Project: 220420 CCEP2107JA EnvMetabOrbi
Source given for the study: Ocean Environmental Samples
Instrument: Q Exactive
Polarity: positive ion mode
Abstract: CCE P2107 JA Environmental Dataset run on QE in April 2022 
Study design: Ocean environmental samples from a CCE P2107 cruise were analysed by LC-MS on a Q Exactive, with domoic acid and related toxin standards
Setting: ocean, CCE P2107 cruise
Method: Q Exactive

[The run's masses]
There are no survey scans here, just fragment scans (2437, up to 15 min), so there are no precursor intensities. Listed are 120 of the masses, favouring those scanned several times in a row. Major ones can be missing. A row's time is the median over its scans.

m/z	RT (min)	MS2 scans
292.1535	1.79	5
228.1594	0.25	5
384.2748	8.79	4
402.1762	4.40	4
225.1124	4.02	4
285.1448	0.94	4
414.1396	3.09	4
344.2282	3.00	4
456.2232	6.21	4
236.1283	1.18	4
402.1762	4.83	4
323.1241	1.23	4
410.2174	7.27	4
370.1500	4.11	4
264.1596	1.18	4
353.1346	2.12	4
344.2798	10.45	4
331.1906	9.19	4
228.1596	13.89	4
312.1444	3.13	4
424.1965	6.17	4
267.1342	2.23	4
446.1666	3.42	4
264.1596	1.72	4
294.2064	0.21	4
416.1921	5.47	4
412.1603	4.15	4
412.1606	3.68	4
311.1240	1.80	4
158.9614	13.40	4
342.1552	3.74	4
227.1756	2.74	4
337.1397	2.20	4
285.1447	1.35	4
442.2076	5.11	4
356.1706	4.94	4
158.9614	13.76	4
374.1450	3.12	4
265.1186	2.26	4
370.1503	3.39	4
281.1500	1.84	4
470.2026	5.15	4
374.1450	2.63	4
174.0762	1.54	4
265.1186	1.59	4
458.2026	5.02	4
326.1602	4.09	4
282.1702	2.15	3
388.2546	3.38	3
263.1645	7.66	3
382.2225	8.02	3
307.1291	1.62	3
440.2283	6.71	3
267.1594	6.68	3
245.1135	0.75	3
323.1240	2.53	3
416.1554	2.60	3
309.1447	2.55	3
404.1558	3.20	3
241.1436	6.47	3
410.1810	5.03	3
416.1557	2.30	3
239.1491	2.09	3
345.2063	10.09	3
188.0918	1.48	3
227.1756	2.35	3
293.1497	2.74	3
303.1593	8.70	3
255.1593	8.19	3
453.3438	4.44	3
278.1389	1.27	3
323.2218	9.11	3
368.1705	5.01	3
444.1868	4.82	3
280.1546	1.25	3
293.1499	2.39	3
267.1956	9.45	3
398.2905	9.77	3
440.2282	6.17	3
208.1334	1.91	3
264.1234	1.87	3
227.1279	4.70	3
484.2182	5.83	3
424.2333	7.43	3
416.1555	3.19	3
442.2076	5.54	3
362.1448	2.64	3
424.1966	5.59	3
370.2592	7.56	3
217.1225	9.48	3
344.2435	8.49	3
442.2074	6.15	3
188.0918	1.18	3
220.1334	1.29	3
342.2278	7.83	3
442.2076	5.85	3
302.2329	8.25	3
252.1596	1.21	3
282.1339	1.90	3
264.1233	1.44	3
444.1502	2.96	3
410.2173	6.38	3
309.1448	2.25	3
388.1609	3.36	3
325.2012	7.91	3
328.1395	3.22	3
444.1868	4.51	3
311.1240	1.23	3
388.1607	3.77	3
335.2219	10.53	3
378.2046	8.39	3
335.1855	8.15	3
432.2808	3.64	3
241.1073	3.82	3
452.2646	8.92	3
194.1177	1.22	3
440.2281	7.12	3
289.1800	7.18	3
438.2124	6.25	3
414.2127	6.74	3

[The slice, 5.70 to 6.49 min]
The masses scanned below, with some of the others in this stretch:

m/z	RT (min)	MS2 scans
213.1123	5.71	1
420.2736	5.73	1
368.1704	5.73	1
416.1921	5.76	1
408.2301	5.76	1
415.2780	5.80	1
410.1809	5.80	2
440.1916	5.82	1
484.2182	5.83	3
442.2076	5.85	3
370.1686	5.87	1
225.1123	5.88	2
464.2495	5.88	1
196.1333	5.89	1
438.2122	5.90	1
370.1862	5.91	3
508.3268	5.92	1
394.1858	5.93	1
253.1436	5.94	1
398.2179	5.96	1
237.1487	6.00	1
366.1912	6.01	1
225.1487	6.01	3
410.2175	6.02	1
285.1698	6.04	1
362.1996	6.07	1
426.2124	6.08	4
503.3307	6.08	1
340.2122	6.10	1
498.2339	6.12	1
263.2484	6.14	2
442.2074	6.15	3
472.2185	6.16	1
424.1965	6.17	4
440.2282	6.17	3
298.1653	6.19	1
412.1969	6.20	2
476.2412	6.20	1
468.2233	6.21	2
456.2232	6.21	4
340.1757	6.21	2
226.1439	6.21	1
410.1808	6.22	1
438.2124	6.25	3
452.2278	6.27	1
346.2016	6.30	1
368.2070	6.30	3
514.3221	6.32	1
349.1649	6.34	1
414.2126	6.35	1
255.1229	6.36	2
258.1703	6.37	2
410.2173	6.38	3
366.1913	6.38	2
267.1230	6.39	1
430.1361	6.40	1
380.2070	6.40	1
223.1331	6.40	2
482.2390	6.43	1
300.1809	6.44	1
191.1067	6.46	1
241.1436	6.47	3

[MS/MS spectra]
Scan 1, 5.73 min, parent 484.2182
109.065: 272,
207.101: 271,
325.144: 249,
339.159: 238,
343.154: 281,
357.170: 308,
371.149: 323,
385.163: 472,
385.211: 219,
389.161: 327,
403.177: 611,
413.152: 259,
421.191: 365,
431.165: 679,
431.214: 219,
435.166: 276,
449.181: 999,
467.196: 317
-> C23H34NO10+; most likely C23H30O10 as [M+NH4]+. No structure assigned. Confidence 0.86.
Peak formulas, by exact mass: 449.181 C23H29O9+ loss of H2O + NH3; 435.166 C22H27O9+; 403.177 C22H27O7+; 371.149 C21H23O6+; 357.170 C21H25O5+; 343.154 C20H23O5+; 339.159 C21H23O4+; 325.144 C20H21O4+; 207.101 C12H15O3+; 109.065 C7H9O+

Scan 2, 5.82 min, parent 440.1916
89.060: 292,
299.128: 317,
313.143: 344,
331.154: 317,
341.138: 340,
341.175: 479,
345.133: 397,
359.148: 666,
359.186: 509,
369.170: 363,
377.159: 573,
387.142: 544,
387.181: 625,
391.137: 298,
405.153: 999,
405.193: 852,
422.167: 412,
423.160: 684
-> C21H30NO9+; most likely C21H26O9 as [M+NH4]+. No structure assigned. Confidence 0.94.
Peak formulas, by exact mass: 377.159 C20H25O7+ loss of CH5NO2; 359.148 C20H23O6+; 345.133 C19H21O6+; 341.138 C20H21O5+; 331.154 C19H23O5+; 313.143 C19H21O4+; 299.128 C18H19O4+; 89.060 C4H9O2+

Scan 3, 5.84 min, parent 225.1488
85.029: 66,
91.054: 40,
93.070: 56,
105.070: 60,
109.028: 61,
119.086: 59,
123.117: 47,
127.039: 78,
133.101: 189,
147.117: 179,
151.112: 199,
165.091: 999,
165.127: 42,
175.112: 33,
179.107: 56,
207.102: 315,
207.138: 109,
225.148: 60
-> [M+H]+ of C13H20O3, probably Methyl jasmonate, CCC=CCC1C(=O)CCC1CC(=O)OC. Confidence 0.72.
Peak formulas, by exact mass: 225.148 C13H21O3+ precursor; 207.138 C13H19O2+ loss of H2O; 179.107 C11H15O2+ loss of C2H6O; 165.127 C11H17O+ from *CC1CCC(=O)C1CC=CCC; 165.091 C10H13O2+ loss of C3H8O; 151.112 C10H15O+ from *C1CCC(=O)C1CC=CCC; 147.117 C11H15+ loss of C2H6O3; 127.039 C6H7O3+ loss of C7H14; 123.117 C9H15+; 119.086 C9H11+; 109.028 C6H5O2+; 105.070 C8H9+; 93.070 C7H9+; 91.054 C7H7+; 85.029 C4H5O2+
Structure candidates for C13H20O3 [M+H]+, most likely first: Methyl jasmonate, CCC=CCC1C(=O)CCC1CC(=O)OC (0.72); C=C(C)C1CC=C(C)C(O)(CC(=O)OC)C1 (0.06); C=C(C)C1CC=C(C)C(O)C1CC(=O)OC (0.04); not listed (0.18)

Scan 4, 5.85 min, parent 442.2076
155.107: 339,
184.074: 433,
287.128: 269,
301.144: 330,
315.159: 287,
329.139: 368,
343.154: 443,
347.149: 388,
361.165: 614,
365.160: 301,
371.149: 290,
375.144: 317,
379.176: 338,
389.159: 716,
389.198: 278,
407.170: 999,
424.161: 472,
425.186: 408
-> Precursor loses H2O + NH3 to 407.170. Formula candidates: C21H32NO9+, score 0.62. The first would be C21H28O9 as [M+NH4]+. Assuming C21H32NO9+: peaks explained: 407.170 C21H27O8+, 389.159 C21H25O7+, 379.176 C20H27O7+, 375.144 C20H23O7+, 371.149 C21H23O6+, 365.160 C19H25O7+, 361.165 C20H25O6+, 347.149 C19H23O6+, 343.154 C20H23O5+, 329.139 C19H21O5+, 315.159 C19H23O4+, 301.144 C18H21O4+, 155.107 C9H15O2+. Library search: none.

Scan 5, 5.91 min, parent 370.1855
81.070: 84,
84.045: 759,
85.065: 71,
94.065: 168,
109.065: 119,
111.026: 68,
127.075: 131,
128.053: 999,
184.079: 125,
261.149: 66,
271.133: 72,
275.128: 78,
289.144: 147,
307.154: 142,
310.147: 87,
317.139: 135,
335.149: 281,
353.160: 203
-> Ion formula C18H28NO7+; adduct and structure open. Confidence 0.97.
Peak formulas, by exact mass: 353.160 C18H25O7+ loss of NH3; 335.149 C18H23O6+ loss of H2O + NH3; 317.139 C18H21O5+ loss of 2 H2O + NH3; 307.154 C17H23O5+ loss of CH5NO2; 289.144 C17H21O4+; 275.128 C16H19O4+; 271.133 C17H19O3+; 261.149 C16H21O3+; 127.075 C7H11O2+; 109.065 C7H9O+; 85.065 C5H9O+; 81.070 C6H9+

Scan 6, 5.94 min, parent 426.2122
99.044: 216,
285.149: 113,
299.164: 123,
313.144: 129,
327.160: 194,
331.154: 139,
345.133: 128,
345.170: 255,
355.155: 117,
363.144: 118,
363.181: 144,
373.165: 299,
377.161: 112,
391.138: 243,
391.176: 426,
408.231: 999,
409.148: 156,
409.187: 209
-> C21H32NO8+; most likely C21H28O8 as [M+NH4]+. No structure assigned. Confidence 0.96.
Peak formulas, by exact mass: 409.187 C21H29O8+ loss of NH3; 391.176 C21H27O7+ loss of H2O + NH3; 377.161 C20H25O7+; 373.165 C21H25O6+ loss of 2 H2O + NH3; 363.181 C20H27O6+ loss of CH5NO2; 363.144 C19H23O7+; 355.155 C21H23O5+; 345.170 C20H25O5+; 345.133 C19H21O6+; 331.154 C19H23O5+; 327.160 C20H23O4+; 313.144 C19H21O4+; 299.164 C19H23O3+; 285.149 C18H21O3+; 99.044 C5H7O2+

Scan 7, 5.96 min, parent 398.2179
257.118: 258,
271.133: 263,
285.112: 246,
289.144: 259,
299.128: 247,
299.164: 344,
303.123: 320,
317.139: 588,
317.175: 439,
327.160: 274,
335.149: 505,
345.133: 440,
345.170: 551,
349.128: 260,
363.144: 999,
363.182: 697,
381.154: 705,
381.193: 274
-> C20H32NO7+; most likely C20H28O7 as [M+NH4]+. No structure assigned. Confidence 0.99.
Peak formulas, by exact mass: 363.182 C20H27O6+ loss of H2O + NH3; 345.170 C20H25O5+ loss of 2 H2O + NH3; 335.149 C18H23O6+; 327.160 C20H23O4+; 317.175 C19H25O4+; 317.139 C18H21O5+; 303.123 C17H19O5+; 299.164 C19H23O3+; 299.128 C18H19O4+; 289.144 C17H21O4+; 285.112 C17H17O4+; 271.133 C17H19O3+

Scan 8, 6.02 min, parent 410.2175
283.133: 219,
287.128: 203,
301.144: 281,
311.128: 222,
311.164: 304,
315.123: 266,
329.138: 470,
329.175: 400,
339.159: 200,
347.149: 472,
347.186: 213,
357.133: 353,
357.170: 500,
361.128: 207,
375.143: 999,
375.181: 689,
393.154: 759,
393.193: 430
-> C21H32NO7+; most likely C21H28O7 as [M+NH4]+. No structure assigned. Confidence 0.98.
Peak formulas, by exact mass: 375.181 C21H27O6+ loss of H2O + NH3; 357.170 C21H25O5+ loss of 2 H2O + NH3; 347.186 C20H27O5+ loss of CH5NO2; 347.149 C19H23O6+; 339.159 C21H23O4+; 329.175 C20H25O4+; 329.138 C19H21O5+; 315.123 C18H19O5+; 311.164 C20H23O3+; 311.128 C19H19O4+; 301.144 C18H21O4+; 283.133 C18H19O3+

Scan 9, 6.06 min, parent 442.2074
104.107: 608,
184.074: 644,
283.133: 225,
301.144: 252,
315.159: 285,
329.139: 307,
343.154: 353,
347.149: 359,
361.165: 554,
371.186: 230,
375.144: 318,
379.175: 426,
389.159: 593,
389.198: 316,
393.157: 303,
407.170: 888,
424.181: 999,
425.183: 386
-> Precursor loses H2O + NH3 to 407.170. Small ions: 104.107 C5H14NO+. No formula scored well. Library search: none.

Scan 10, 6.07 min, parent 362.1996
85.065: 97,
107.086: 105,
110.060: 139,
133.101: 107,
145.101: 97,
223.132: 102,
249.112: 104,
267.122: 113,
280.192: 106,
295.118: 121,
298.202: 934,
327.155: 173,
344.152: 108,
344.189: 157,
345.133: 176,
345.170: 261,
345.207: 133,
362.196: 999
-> Precursor loses H2O to 344.189. Formula candidates: C17H32NO5S+, score 0.71. The first would be C17H31NO5S as [M+H]+. Assuming C17H32NO5S+: assigned ions: 344.189 C17H30NO4S+, 298.202 C16H28NO4+, 280.192 C16H26NO3+, 223.132 C13H19O3+, 110.060 C6H8NO+, 107.086 C8H11+, 85.065 C5H9O+. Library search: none.

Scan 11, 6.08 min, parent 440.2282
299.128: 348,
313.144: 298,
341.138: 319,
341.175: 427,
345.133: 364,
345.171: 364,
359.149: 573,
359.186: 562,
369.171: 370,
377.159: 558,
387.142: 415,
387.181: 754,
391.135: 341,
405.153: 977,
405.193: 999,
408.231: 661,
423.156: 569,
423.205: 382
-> C22H34NO8+; most likely C22H30O8 as [M+NH4]+. No structure assigned. Confidence 0.95.
Peak formulas, by exact mass: 387.181 C22H27O6+ loss of 2 H2O + NH3; 377.159 C20H25O7+; 369.171 C22H25O5+; 359.186 C21H27O5+; 359.149 C20H23O6+; 345.171 C20H25O5+; 345.133 C19H21O6+; 341.175 C21H25O4+; 341.138 C20H21O5+; 313.144 C19H21O4+

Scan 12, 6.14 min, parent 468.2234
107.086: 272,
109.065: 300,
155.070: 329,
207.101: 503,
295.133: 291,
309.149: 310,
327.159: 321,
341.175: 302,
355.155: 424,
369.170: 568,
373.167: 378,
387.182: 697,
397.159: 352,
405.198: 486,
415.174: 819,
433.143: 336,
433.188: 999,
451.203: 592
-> Ion formula C23H34NO9+; adduct and structure open. Confidence 0.99.
Peak formulas, by exact mass: 369.170 C22H25O5+; 355.155 C21H23O5+; 341.175 C21H25O4+; 327.159 C20H23O4+; 309.149 C20H21O3+; 207.101 C12H15O3+; 155.070 C8H11O3+; 109.065 C7H9O+; 107.086 C8H11+

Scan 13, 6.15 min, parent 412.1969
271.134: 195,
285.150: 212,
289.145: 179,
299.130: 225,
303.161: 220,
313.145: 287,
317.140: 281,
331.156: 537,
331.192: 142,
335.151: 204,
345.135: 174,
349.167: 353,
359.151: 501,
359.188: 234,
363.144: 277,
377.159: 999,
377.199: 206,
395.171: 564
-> C20H30NO8+; most likely C20H26O8 as [M+NH4]+. No structure assigned.

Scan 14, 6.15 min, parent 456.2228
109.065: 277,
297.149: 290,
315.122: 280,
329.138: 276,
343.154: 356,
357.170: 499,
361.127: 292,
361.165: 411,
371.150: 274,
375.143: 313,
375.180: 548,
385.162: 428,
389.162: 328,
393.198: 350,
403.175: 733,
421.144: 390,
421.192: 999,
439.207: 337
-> C22H34NO9+; most likely C22H30O9 as [M+NH4]+. No structure assigned. Confidence 0.97.
Peak formulas, by exact mass: 403.175 C22H27O7+ loss of 2 H2O + NH3; 375.180 C21H27O6+; 371.150 C21H23O6+; 361.165 C20H25O6+; 357.170 C21H25O5+; 343.154 C20H23O5+; 329.138 C19H21O5+; 297.149 C19H21O3+; 109.065 C7H9O+

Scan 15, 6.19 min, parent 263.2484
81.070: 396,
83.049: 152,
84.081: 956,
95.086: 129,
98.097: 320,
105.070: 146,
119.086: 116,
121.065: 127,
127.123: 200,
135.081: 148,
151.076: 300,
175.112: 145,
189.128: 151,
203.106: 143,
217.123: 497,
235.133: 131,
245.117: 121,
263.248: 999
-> Small ions: 127.123 C7H15N2+, 119.086 C9H11+, 105.070 C8H9+, 98.097 C6H12N+, 95.086 C7H11+, 84.081 C5H10N+, 81.070 C6H9+. No formula scored well. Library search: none.

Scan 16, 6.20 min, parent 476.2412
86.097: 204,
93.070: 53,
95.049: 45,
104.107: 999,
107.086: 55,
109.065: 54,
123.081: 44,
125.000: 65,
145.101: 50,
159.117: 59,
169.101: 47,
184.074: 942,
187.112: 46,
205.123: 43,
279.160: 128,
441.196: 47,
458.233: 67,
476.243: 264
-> A weak lead: LPC 14:4;O, C22H38NO8P, [M+H]+. Confidence 0.55.
Peak formulas, by exact mass: 476.243 C22H39NO8P+ precursor; 279.160 C16H23O4+; 205.123 C13H17O2+; 187.112 C13H15O+; 184.074 C5H15NO4P+; 169.101 C13H13+; 159.117 C12H15+; 125.000 C2H6O4P+; 123.081 C8H11O+; 109.065 C7H9O+; 107.086 C8H11+; 104.107 C5H14NO+; 95.049 C6H7O+; 93.070 C7H9+; 86.097 C5H12N+

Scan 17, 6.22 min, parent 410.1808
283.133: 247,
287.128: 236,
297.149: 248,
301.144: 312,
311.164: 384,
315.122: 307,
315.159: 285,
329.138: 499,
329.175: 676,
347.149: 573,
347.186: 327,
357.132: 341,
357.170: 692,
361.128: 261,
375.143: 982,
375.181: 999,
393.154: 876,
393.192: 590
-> C20H28NO8+; most likely C20H24O8 as [M+NH4]+. No structure assigned. Confidence 0.94.
Peak formulas, by exact mass: 393.154 C20H25O8+ loss of NH3; 375.143 C20H23O7+ loss of H2O + NH3; 361.128 C19H21O7+; 347.149 C19H23O6+ loss of CH5NO2; 329.138 C19H21O5+; 315.159 C19H23O4+ loss of CH5NO4; 315.122 C18H19O5+; 301.144 C18H21O4+; 297.149 C19H21O3+; 287.128 C17H19O4+; 283.133 C18H19O3+

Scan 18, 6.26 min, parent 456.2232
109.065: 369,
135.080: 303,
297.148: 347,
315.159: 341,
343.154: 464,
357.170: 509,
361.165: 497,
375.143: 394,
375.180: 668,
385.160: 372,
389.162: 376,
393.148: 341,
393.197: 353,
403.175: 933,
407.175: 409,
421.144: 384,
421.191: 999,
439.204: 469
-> C22H34NO9+; most likely C22H30O9 as [M+NH4]+. No structure assigned. Confidence 0.97.
Peak formulas, by exact mass: 403.175 C22H27O7+ loss of 2 H2O + NH3; 375.180 C21H27O6+; 361.165 C20H25O6+; 357.170 C21H25O5+; 343.154 C20H23O5+; 315.159 C19H23O4+; 297.148 C19H21O3+; 135.080 C9H11O+; 109.065 C7H9O+

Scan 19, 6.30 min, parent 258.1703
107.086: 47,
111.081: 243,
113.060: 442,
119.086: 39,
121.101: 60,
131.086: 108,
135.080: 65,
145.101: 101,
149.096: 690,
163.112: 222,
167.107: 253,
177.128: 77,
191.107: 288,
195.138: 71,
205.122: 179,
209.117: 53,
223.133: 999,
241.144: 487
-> C13H24NO4+; most likely C13H20O4 as [M+NH4]+. No structure assigned. Confidence 0.98.
Peak formulas, by exact mass: 241.144 C13H21O4+ loss of NH3; 223.133 C13H19O3+ loss of H2O + NH3; 209.117 C12H17O3+; 205.122 C13H17O2+ loss of 2 H2O + NH3; 195.138 C12H19O2+ loss of CH5NO2; 191.107 C12H15O2+; 177.128 C12H17O+; 167.107 C10H15O2+ loss of C3H9NO2; 163.112 C11H15O+; 149.096 C10H13O+; 135.080 C9H11O+; 131.086 C10H11+; 113.060 C6H9O2+; 111.081 C7H11O+; 107.086 C8H11+

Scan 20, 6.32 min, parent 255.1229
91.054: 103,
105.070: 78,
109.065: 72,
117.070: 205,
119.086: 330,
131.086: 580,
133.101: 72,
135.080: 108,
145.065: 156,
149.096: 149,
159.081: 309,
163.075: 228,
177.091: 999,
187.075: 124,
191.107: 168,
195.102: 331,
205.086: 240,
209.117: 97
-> C13H19O5+; most likely C13H18O5 as [M+H]+. No structure assigned. Confidence 0.90.
Peak formulas, by exact mass: 209.117 C12H17O3+ loss of CH2O2; 205.086 C12H13O3+; 195.102 C11H15O3+ loss of C2H4O2; 191.107 C12H15O2+ loss of CH2O2 + H2O; 187.075 C12H11O2+; 177.091 C11H13O2+ loss of C2H6O3; 163.075 C10H11O2+ loss of C3H8O3; 159.081 C11H11O+; 149.096 C10H13O+; 145.065 C10H9O+; 135.080 C9H11O+; 131.086 C10H11+; 119.086 C9H11+; 117.070 C9H9+; 109.065 C7H9O+; 105.070 C8H9+; 91.054 C7H7+

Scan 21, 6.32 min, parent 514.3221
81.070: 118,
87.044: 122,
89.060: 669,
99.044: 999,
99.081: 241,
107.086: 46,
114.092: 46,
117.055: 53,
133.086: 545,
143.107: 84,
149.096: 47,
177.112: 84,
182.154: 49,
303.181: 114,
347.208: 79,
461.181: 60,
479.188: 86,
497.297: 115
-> C23H48NO11+; most likely C23H44O11 as [M+NH4]+. No structure assigned. Confidence 0.93.
Peak formulas, by exact mass: 497.297 C23H45O11+ loss of NH3; 182.154 C11H20NO+; 177.112 C8H17O4+; 149.096 C10H13O+; 143.107 C8H15O2+; 117.055 C5H9O3+; 107.086 C8H11+; 99.081 C6H11O+; 99.044 C5H7O2+; 89.060 C4H9O2+; 87.044 C4H7O2+; 81.070 C6H9+

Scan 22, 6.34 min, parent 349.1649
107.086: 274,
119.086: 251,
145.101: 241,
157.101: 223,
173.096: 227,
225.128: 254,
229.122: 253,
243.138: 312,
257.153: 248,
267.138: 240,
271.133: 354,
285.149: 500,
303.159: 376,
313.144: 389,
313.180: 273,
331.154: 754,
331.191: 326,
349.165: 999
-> Ion formula C19H25O6+; adduct and structure open. Confidence 1.00.
Peak formulas, by exact mass: 349.165 C19H25O6+ precursor; 331.154 C19H23O5+ loss of H2O; 313.144 C19H21O4+ loss of 2 H2O; 303.159 C18H23O4+ loss of CH2O2; 285.149 C18H21O3+ loss of CH2O2 + H2O; 271.133 C17H19O3+ loss of C2H6O3; 267.138 C18H19O2+; 257.153 C17H21O2+ loss of C2H4O4; 243.138 C16H19O2+; 229.122 C15H17O2+; 225.128 C16H17O+; 173.096 C12H13O+; 157.101 C12H13+; 119.086 C9H11+; 107.086 C8H11+

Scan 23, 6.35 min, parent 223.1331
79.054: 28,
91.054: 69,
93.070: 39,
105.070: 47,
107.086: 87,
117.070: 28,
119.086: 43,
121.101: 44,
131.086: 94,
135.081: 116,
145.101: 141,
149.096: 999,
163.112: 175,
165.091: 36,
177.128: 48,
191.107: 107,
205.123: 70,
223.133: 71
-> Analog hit: Methyl jasmonate | CCC=CCC1C(=O)CCC1CC(=O)OC | [M+H-H2O]+ | delta +15.9949 | +O. (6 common, 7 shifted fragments) That gives C13H19O3+. The formula is firmer than the structure.
Peak formulas, by exact mass: 223.133 C13H19O3+ precursor; 205.123 C13H17O2+ loss of H2O; 191.107 C12H15O2+ loss of CH4O; 165.091 C10H13O2+ loss of C3H6O; 163.112 C11H15O+ loss of C2H4O2; 149.096 C10H13O+ loss of C3H6O2; 135.081 C9H11O+ loss of C4H8O2; 131.086 C10H11+ loss of C3H8O3; 119.086 C9H11+; 107.086 C8H11+; 105.070 C8H9+; 93.070 C7H9+; 91.054 C7H7+; 79.054 C6H7+

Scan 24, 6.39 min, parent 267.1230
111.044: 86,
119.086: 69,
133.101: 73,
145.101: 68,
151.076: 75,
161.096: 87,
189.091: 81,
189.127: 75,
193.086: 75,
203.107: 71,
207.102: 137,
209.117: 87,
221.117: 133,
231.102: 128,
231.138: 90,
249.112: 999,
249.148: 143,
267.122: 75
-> C14H19O5+; most likely C14H18O5 as [M+H]+. No structure assigned. Confidence 0.81.
Peak formulas, by exact mass: 267.122 C14H19O5+ precursor; 249.112 C14H17O4+ loss of H2O; 231.102 C14H15O3+ loss of 2 H2O; 221.117 C13H17O3+ loss of CH2O2; 209.117 C12H17O3+ loss of C2H2O2; 207.102 C12H15O3+ loss of C2H4O2; 203.107 C13H15O2+ loss of CH2O2 + H2O; 193.086 C11H13O3+ loss of C3H6O2; 189.127 C13H17O+ loss of CH2O4; 189.091 C12H13O2+ loss of C2H6O3; 161.096 C11H13O+; 151.076 C9H11O2+; 119.086 C9H11+; 111.044 C6H7O2+

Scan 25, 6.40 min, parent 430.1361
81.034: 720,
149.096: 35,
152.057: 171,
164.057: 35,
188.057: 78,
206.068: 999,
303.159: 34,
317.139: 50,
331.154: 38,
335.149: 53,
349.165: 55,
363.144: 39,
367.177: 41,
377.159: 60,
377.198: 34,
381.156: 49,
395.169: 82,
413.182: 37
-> Small ions: 81.034 C5H5O+. Formula candidates: C19H28NO6S2+, score 0.08. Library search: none.

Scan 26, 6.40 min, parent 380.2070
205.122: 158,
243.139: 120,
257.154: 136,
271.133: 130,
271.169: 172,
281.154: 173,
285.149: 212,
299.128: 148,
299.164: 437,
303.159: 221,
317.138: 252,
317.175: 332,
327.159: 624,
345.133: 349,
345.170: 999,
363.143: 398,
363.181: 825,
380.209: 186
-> C20H30NO6+; most likely C20H26O6 as [M+NH4]+. No structure assigned. Confidence 0.96.
Peak formulas, by exact mass: 380.209 C20H30NO6+ precursor; 363.181 C20H27O6+ loss of NH3; 345.170 C20H25O5+ loss of H2O + NH3; 327.159 C20H23O4+ loss of 2 H2O + NH3; 317.175 C19H25O4+ loss of CH5NO2; 317.138 C18H21O5+; 303.159 C18H23O4+ loss of C2H7NO2; 299.164 C19H23O3+; 299.128 C18H19O4+; 285.149 C18H21O3+; 281.154 C19H21O2+; 271.169 C18H23O2+; 271.133 C17H19O3+; 257.154 C17H21O2+; 243.139 C16H19O2+; 205.122 C13H17O2+

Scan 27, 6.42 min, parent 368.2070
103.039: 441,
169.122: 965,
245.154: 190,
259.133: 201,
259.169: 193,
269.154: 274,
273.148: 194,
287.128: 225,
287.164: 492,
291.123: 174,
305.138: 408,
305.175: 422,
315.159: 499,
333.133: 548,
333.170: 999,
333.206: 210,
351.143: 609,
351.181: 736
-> C19H30NO6+; most likely C19H26O6 as [M+NH4]+. No structure assigned. Confidence 0.96.
Peak formulas, by exact mass: 351.181 C19H27O6+ loss of NH3; 333.170 C19H25O5+ loss of H2O + NH3; 315.159 C19H23O4+ loss of 2 H2O + NH3; 305.175 C18H25O4+ loss of CH5NO2; 305.138 C17H21O5+; 291.123 C16H19O5+; 287.164 C18H23O3+; 287.128 C17H19O4+; 273.148 C17H21O3+; 269.154 C18H21O2+; 259.169 C17H23O2+; 259.133 C16H19O3+; 245.154 C16H21O2+; 169.122 C10H17O2+; 103.039 C4H7O3+

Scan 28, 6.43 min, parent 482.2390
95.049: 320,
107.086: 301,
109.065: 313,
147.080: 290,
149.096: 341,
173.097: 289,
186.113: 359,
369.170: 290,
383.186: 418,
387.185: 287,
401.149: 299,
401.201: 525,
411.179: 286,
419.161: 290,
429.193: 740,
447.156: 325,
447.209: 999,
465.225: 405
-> Ion formula C24H36NO9+; adduct and structure open. Confidence 0.99.
Peak formulas, by exact mass: 383.186 C23H27O5+; 369.170 C22H25O5+; 186.113 C9H16NO3+; 173.097 C12H13O+; 149.096 C10H13O+; 147.080 C10H11O+; 109.065 C7H9O+; 107.086 C8H11+; 95.049 C6H7O+

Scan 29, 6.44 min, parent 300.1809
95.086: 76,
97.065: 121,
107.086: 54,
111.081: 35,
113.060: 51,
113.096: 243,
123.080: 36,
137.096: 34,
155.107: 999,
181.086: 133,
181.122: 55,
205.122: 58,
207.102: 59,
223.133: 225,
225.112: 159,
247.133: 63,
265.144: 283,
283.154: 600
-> C15H26NO5+; most likely C15H22O5 as [M+NH4]+. No structure assigned. Confidence 0.99.
Peak formulas, by exact mass: 283.154 C15H23O5+ loss of NH3; 265.144 C15H21O4+ loss of H2O + NH3; 247.133 C15H19O3+ loss of 2 H2O + NH3; 225.112 C12H17O4+ loss of C3H9NO; 223.133 C13H19O3+ loss of C2H7NO2; 207.102 C12H15O3+; 205.122 C13H17O2+; 181.122 C11H17O2+; 181.086 C10H13O3+; 155.107 C9H15O2+; 113.096 C7H13O+; 113.060 C6H9O2+; 107.086 C8H11+; 97.065 C6H9O+; 95.086 C7H11+

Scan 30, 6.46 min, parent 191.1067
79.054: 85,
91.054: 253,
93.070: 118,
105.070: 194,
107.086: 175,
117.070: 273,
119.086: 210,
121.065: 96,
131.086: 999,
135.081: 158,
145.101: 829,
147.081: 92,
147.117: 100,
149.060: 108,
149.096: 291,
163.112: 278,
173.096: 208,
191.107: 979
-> Ion formula C12H15O2+; adduct and structure open. Confidence 1.00.
Peak formulas, by exact mass: 191.107 C12H15O2+ precursor; 173.096 C12H13O+ loss of H2O; 163.112 C11H15O+ loss of CO; 149.096 C10H13O+ loss of C2H2O; 149.060 C9H9O2+ loss of C3H6; 147.117 C11H15+ loss of CO2; 147.081 C10H11O+ loss of C2H4O; 135.081 C9H11O+ loss of C3H4O; 131.086 C10H11+ loss of C2H4O2; 121.065 C8H9O+ loss of C4H6O; 119.086 C9H11+ loss of C3H4O2; 117.070 C9H9+ loss of C3H6O2; 107.086 C8H11+ loss of C4H4O2; 105.070 C8H9+ loss of C4H6O2; 93.070 C7H9+ loss of C5H6O2; 91.054 C7H7+; 79.054 C6H7+

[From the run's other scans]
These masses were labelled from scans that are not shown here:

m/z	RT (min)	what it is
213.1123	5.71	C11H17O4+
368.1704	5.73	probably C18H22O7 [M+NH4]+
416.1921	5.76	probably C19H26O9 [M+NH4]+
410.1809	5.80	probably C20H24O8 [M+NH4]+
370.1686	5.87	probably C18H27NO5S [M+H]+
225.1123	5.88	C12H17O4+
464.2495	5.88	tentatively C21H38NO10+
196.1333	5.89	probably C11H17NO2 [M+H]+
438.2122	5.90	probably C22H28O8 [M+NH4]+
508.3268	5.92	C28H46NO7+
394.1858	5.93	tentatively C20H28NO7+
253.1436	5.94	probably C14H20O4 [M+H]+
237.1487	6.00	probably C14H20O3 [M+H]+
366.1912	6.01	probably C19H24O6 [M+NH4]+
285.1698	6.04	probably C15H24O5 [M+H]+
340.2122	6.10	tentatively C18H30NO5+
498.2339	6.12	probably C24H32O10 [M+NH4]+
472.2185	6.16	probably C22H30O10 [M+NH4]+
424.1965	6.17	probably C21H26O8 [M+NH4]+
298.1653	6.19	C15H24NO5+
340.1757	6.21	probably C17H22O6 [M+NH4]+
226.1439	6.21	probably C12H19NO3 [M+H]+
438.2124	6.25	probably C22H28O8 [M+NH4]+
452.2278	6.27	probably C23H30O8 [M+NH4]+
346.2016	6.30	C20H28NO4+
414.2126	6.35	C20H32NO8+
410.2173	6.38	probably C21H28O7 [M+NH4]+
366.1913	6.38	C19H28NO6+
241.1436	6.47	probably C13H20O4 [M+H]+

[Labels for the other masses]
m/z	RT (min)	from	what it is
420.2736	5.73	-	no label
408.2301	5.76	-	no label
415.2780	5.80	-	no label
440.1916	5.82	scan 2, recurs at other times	probably C21H26O9 [M+NH4]+ (perhaps background, or a peak's tail)
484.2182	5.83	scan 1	probably C23H30O10 [M+NH4]+
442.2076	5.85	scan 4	no label
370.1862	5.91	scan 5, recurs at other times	C18H28NO7+ (perhaps background, or a peak's tail)
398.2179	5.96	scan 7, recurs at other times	probably C20H28O7 [M+NH4]+ (perhaps background, or a peak's tail)
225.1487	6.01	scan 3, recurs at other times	likely Methyl jasmonate, C13H20O3 [M+H]+ (perhaps background, or a peak's tail)
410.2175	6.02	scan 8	probably C21H28O7 [M+NH4]+
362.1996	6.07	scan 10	no label
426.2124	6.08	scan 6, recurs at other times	probably C21H28O8 [M+NH4]+ (perhaps background, or a peak's tail)
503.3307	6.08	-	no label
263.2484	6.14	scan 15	no label
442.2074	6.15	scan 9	no label
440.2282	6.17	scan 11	probably C22H30O8 [M+NH4]+
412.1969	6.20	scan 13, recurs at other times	probably C20H26O8 [M+NH4]+ (perhaps background, or a peak's tail)
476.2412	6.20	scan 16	tentatively LPC 14:4;O, C22H38NO8P [M+H]+
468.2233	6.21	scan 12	C23H34NO9+
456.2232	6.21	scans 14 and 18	probably C22H30O9 [M+NH4]+
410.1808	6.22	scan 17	probably C20H24O8 [M+NH4]+
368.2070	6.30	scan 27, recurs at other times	probably C19H26O6 [M+NH4]+ (perhaps background, or a peak's tail)
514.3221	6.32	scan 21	probably C23H44O11 [M+NH4]+
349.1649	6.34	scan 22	C19H25O6+
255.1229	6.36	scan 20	probably C13H18O5 [M+H]+
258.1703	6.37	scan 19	probably C13H20O4 [M+NH4]+
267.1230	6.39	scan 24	probably C14H18O5 [M+H]+
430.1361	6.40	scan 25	no label
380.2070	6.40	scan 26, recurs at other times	probably C20H26O6 [M+NH4]+ (perhaps background, or a peak's tail)
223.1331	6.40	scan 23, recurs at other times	C13H19O3+ (perhaps background, or a peak's tail)
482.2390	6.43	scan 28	C24H36NO9+
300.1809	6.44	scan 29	probably C15H22O5 [M+NH4]+
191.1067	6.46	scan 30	C12H15O2+